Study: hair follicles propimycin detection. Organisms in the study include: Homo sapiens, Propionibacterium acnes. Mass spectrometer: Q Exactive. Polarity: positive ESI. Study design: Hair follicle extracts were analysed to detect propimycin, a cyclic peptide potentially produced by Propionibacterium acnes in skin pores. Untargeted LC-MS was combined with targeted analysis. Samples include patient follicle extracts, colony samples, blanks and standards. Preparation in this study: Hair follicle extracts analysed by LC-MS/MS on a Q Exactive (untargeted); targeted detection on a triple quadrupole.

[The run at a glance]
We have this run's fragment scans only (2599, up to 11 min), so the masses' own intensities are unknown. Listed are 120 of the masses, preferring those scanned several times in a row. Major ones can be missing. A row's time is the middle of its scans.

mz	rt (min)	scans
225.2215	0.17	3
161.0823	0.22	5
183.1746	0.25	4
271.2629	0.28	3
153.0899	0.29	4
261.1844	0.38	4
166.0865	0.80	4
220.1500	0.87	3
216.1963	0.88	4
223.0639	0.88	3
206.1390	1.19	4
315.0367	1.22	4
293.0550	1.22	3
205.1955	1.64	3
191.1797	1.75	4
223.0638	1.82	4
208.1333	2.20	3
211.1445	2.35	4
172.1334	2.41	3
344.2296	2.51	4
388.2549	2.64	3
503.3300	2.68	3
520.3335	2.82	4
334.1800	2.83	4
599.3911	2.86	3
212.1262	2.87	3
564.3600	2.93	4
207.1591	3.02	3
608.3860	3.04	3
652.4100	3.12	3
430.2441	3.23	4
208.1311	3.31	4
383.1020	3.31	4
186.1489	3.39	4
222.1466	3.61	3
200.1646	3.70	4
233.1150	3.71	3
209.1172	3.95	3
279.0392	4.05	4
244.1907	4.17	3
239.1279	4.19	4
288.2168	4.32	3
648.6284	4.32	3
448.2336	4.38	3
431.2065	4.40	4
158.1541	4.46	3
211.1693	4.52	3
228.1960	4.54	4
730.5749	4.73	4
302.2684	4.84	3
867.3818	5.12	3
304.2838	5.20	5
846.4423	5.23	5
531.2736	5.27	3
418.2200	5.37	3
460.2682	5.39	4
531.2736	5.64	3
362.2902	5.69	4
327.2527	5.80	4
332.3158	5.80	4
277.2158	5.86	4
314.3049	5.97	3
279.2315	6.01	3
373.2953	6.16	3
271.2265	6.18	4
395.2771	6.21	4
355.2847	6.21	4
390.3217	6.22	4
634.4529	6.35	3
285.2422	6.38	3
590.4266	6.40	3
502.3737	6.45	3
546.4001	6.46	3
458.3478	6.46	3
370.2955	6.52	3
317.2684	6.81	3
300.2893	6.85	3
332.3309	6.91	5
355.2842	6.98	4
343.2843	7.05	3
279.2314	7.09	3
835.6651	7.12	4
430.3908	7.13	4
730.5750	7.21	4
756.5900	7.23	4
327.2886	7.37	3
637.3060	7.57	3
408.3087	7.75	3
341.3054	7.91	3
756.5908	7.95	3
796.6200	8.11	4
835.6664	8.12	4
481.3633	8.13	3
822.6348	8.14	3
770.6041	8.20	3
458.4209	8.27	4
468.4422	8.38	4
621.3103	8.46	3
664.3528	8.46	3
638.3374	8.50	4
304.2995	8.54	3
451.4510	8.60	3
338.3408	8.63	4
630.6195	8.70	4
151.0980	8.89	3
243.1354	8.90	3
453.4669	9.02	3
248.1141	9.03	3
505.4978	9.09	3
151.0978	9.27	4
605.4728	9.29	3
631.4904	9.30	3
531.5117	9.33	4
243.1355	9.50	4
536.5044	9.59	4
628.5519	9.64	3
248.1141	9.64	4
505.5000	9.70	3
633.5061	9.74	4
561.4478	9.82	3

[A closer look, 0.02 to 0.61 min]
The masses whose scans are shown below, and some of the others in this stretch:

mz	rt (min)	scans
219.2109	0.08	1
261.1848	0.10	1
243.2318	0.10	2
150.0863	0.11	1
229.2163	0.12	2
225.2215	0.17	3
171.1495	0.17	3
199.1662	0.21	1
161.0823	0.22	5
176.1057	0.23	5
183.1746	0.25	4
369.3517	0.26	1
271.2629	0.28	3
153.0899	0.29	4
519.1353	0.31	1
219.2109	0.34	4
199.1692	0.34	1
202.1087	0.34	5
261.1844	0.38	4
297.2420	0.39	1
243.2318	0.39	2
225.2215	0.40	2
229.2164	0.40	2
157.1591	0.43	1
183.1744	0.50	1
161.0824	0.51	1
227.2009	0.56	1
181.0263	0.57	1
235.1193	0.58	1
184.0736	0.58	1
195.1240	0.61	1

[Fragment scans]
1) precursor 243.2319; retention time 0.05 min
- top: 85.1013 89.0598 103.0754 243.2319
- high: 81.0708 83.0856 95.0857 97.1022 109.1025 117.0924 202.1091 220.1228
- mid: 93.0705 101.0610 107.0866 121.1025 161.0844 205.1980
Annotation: Likely formula C15H30O2 ([M+H]+, ion C15H31O2+). Class: Fatty Acyls. A better scan would help confirm this.
Candidates for C15H30O2 [M+H]+, with the chance of each: Methyl tetradecanoate, CCCCCCCCCCCCCC(=O)OC 41% | something else 59%
Peak assignments: 243.2319 = C15H31O2+ precursor | 103.0754 = C5H11O2+ (C10H20 lost) | 95.0857 = C7H11+ | 93.0705 = C7H9+ | 85.1013 = C6H13+ (C9H18O2 lost) | 83.0856 = C6H11+ (C9H20O2 lost) | 81.0708 = C6H9+

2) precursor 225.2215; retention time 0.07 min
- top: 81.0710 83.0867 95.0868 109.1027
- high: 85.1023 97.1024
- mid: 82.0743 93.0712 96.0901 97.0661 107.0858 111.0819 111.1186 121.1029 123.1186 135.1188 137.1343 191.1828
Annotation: Comes out with scan 1, and together they fit one molecule, C15H30O2, as [M+H]+ there and [M+H-H2O]+ here. That would make the ion C15H29O+.

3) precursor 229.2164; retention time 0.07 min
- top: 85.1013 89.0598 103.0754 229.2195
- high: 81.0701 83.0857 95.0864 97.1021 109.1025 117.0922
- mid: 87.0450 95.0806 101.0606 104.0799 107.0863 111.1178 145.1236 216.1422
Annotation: Ranked ion formulas (unconfirmed): C14H29O2+ 0.82. Top candidate: [M+H]+ of C14H28O2. Under C14H29O2+: assigned product ions: 111.1178 C8H15+, 107.0863 C8H11+, 103.0754 C5H11O2+, 101.0606 C5H9O2+, 97.1021 C7H13+, 95.0864 C7H11+, 87.0450 C4H7O2+, 85.1013 C6H13+, 83.0857 C6H11+, 81.0701 C6H9+.

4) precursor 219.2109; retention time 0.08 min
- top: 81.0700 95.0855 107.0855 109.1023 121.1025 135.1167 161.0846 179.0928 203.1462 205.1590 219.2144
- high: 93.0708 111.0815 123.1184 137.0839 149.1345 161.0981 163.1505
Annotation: Tentative composition C16H27+. A better scan would help confirm this.

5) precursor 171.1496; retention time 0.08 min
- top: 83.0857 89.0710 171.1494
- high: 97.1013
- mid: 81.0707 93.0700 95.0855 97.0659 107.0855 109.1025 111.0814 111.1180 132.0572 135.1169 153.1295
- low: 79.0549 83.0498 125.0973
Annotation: Likely formula C9H18N2O ([M+H]+, ion C9H19N2O+).
Candidates for C9H18N2O [M+H]+, with the chance of each: 3-Cyclohexyl-1,1-dimethylurea, CN(C)C(=O)NC1CCCCC1 13% | 1-Cyclohexyl-3-ethylurea, CCNC(=O)NC1CCCCC1 5% | something else 82%
Peak assignments: 171.1494 = C9H19N2O+ precursor | 111.0814 = C7H11O+ (C2H8N2 lost) | 107.0855 = C8H11+ | 97.1013 = C7H13+ (C2H6N2O lost) | 95.0855 = C7H11+ (C2H8N2O lost) | 93.0700 = C7H9+ | 89.0710 = C3H9N2O+ (C6H10 lost) | 83.0857 = C6H11+ (C3H8N2O lost) | 83.0498 = C5H7O+ (C4H12N2 lost) | 81.0707 = C6H9+ (C3H10N2O lost)

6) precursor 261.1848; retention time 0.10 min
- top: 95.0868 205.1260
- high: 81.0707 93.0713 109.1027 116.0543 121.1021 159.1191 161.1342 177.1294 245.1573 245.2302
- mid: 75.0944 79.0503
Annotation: Small ions: 81.0707 C6H9+.

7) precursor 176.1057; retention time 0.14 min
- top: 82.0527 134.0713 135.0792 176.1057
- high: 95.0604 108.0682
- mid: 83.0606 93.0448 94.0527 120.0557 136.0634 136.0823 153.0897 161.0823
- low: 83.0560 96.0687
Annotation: Tentative composition C11H14NO+. A better scan would help confirm this.

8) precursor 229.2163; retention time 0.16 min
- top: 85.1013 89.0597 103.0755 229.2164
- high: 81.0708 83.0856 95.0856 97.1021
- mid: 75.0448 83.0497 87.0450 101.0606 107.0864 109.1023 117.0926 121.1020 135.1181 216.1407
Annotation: Likely formula C14H28O2 ([M+H]+, ion C14H29O2+).
Peak assignments: 229.2164 = C14H29O2+ precursor | 107.0864 = C8H11+ | 103.0755 = C5H11O2+ (C9H18 lost) | 101.0606 = C5H9O2+ (C9H20 lost) | 97.1021 = C7H13+ (C7H16O2 lost) | 95.0856 = C7H11+ | 87.0450 = C4H7O2+ (C10H22 lost) | 85.1013 = C6H13+ (C8H16O2 lost) | 83.0856 = C6H11+ (C8H18O2 lost) | 83.0497 = C5H7O+ | 81.0708 = C6H9+ | 75.0448 = C3H7O2+ (C11H22 lost)

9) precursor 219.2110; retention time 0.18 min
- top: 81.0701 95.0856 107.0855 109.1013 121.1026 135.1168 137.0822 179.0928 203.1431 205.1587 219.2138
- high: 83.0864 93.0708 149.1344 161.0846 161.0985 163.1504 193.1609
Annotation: Composition C16H27+; not identified further.

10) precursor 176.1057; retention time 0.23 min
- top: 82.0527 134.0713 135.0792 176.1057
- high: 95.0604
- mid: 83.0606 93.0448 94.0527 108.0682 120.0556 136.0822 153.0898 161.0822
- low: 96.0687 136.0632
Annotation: Tentative composition C11H14NO+. A better scan would help confirm this.

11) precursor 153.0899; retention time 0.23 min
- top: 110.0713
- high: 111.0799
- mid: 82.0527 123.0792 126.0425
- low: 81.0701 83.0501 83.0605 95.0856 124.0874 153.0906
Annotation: Tentative composition C9H13O2+. A better scan would help confirm this.

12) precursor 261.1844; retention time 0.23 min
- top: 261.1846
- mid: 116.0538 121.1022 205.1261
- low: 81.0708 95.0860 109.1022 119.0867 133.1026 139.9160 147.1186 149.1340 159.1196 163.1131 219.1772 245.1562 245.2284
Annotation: Tentative composition C17H25O2+. A better scan would help confirm this.

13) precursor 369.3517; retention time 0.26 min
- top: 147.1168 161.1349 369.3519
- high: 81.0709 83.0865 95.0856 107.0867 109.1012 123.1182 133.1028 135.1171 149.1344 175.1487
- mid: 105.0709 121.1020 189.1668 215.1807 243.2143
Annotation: [M+H-2H2O]+ of C27H48O2; a weak lead is 5-beta-cholestan-3-beta,6-beta-diol, CC(C)CCCC(C)C1CCC2C3CC(O)C4CC(O)CCC4(C)C3CCC12C or something close to it. Class: Steroids and steroid derivatives.
Peak assignments: 369.3519 = C27H45+ precursor | 215.1807 = C16H23+ (C11H22 lost) | 175.1487 = C13H19+ (C14H26 lost) | 147.1168 = C11H15+ | 109.1012 = C8H13+ | 105.0709 = C8H9+ | 95.0856 = C7H11+ | 83.0865 = C6H11+ | 81.0709 = C6H9+

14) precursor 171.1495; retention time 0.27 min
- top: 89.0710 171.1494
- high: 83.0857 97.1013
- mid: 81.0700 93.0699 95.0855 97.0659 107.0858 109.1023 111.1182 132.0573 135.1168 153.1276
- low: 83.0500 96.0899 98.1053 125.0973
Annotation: Likely formula C9H18N2O ([M+H]+, ion C9H19N2O+).
Candidates for C9H18N2O [M+H]+, with the chance of each: 3-Cyclohexyl-1,1-dimethylurea, CN(C)C(=O)NC1CCCCC1 13% | 1-Cyclohexyl-3-ethylurea, CCNC(=O)NC1CCCCC1 5% | something else 82%
Peak assignments: 171.1494 = C9H19N2O+ precursor | 107.0858 = C8H11+ | 97.1013 = C7H13+ (C2H6N2O lost) | 95.0855 = C7H11+ (C2H8N2O lost) | 93.0699 = C7H9+ | 89.0710 = C3H9N2O+ (C6H10 lost) | 83.0857 = C6H11+ (C3H8N2O lost) | 81.0700 = C6H9+ (C3H10N2O lost)

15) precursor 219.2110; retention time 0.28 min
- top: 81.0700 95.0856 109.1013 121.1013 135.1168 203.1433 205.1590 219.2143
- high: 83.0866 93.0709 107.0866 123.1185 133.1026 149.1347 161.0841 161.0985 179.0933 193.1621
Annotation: Composition C16H27+; not identified further.

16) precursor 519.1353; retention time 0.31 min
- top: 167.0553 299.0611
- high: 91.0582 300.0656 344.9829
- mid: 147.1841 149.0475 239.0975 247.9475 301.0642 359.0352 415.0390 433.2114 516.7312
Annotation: Reads as siloxane background ion.

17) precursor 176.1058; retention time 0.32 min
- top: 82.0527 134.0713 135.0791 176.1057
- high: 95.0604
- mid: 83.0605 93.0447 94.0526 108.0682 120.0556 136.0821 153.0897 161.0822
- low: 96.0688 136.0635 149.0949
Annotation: Tentative composition C11H14NO+. A better scan would help confirm this.

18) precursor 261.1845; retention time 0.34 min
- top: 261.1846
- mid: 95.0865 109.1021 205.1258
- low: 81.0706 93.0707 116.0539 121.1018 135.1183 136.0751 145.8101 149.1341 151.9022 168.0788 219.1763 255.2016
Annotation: Tentative composition C17H25O2+. A better scan would help confirm this.

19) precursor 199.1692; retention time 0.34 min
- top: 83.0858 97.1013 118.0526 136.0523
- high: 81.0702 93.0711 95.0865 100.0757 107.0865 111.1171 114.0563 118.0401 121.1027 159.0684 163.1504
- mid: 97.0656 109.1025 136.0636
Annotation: Likely formula C12H22O2 ([M+H]+, ion C12H23O2+).

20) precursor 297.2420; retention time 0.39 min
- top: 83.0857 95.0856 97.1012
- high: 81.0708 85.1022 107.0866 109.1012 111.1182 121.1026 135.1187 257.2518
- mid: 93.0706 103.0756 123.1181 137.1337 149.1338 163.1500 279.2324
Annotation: Composition C18H33O3+; not identified further. A better scan would help confirm this.
Peak assignments: 279.2324 = C18H31O2+ (H2O lost) | 109.1012 = C8H13+ (C10H20O3 lost) | 103.0756 = C5H11O2+ (C13H22O lost) | 97.1012 = C7H13+ | 95.0856 = C7H11+ | 93.0706 = C7H9+ | 83.0857 = C6H11+ | 81.0708 = C6H9+

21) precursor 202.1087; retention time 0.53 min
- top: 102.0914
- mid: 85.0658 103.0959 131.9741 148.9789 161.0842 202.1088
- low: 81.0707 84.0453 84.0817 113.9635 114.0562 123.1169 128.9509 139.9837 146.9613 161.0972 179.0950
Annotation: Composition C10H12N5+; not identified further. A better scan would help confirm this.

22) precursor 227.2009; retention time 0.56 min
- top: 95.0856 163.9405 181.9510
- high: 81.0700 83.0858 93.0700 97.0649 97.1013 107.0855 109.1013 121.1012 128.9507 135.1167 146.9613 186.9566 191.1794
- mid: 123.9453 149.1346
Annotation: Mass differences fit 2 H2O to 191.1794. Small ions: 109.1013 C8H13+, 97.1013 C7H13+, 95.0856 C7H11+, 83.0858 C6H11+, 81.0700 C6H9+.

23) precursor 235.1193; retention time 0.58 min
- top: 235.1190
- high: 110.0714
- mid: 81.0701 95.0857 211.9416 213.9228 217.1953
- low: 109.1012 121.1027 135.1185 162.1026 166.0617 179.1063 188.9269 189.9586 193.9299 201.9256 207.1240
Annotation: [M+H]+ of C11H14N4O2; probably Cyclo(his-pro), O=C1C(Cc2cnc[nH]2)N=C(O)C2CCCN12 or a near isomer.

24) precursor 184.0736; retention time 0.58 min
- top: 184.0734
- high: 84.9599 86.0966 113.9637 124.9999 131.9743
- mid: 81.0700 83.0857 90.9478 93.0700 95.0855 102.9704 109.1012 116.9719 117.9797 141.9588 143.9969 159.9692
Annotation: Composition C5H15NO4P+; not identified further.

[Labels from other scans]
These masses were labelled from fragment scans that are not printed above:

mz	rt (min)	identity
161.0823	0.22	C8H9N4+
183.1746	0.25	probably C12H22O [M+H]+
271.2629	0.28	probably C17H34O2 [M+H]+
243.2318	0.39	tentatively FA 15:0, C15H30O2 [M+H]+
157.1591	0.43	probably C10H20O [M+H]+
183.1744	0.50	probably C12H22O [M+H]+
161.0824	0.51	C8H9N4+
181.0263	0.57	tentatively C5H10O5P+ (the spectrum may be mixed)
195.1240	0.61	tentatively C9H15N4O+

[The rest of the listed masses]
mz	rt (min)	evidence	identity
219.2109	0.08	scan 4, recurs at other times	tentatively C16H27+ (perhaps background, or a peak's tail)
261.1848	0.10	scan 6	unassigned
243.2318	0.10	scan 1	probably C15H30O2 [M+H]+
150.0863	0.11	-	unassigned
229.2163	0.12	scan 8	probably C14H28O2 [M+H]+
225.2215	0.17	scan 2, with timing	probably [M+H-H2O]+ of the molecule that gives 243.2318 (C15H30O2)
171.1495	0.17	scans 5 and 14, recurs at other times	probably C9H18N2O [M+H]+ (perhaps background, or a peak's tail)
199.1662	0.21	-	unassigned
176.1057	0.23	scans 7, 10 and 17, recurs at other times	tentatively C11H14NO+ (perhaps background, or a peak's tail)
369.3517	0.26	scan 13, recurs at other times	tentatively 5-beta-cholestan-3-beta,6-beta-diol or an isomer, C27H48O2 [M+H-2H2O]+ (perhaps background, or a peak's tail)
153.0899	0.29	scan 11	tentatively C9H13O2+
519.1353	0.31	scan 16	probably a siloxane background ion
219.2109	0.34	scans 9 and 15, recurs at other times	probably C16H27+ (perhaps background, or a peak's tail)
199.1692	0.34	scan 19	probably C12H22O2 [M+H]+
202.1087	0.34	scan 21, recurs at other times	probably C10H12N5+ (perhaps background, or a peak's tail)
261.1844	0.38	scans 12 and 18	tentatively C17H25O2+
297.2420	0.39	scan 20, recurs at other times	probably C18H33O3+ (perhaps background, or a peak's tail)
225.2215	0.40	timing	probably [M+H-H2O]+ of the molecule that gives 243.2318 (tentatively FA 15:0)
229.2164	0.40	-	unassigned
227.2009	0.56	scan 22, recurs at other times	unassigned (perhaps background, or a peak's tail)
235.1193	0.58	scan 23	likely Cyclo(his-pro) or an isomer, C11H14N4O2 [M+H]+
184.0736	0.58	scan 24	probably C5H15NO4P+

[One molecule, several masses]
- At 0.10 min, 2 masses probably come from one molecule, C15H30O2: 243.2318 [M+H]+ and 225.2215 [M+H-H2O]+.
- At 0.39 min, 2 masses probably come from one molecule, tentatively FA 15:0 (C15H30O2): 243.2318 [M+H]+ and 225.2215 [M+H-H2O]+.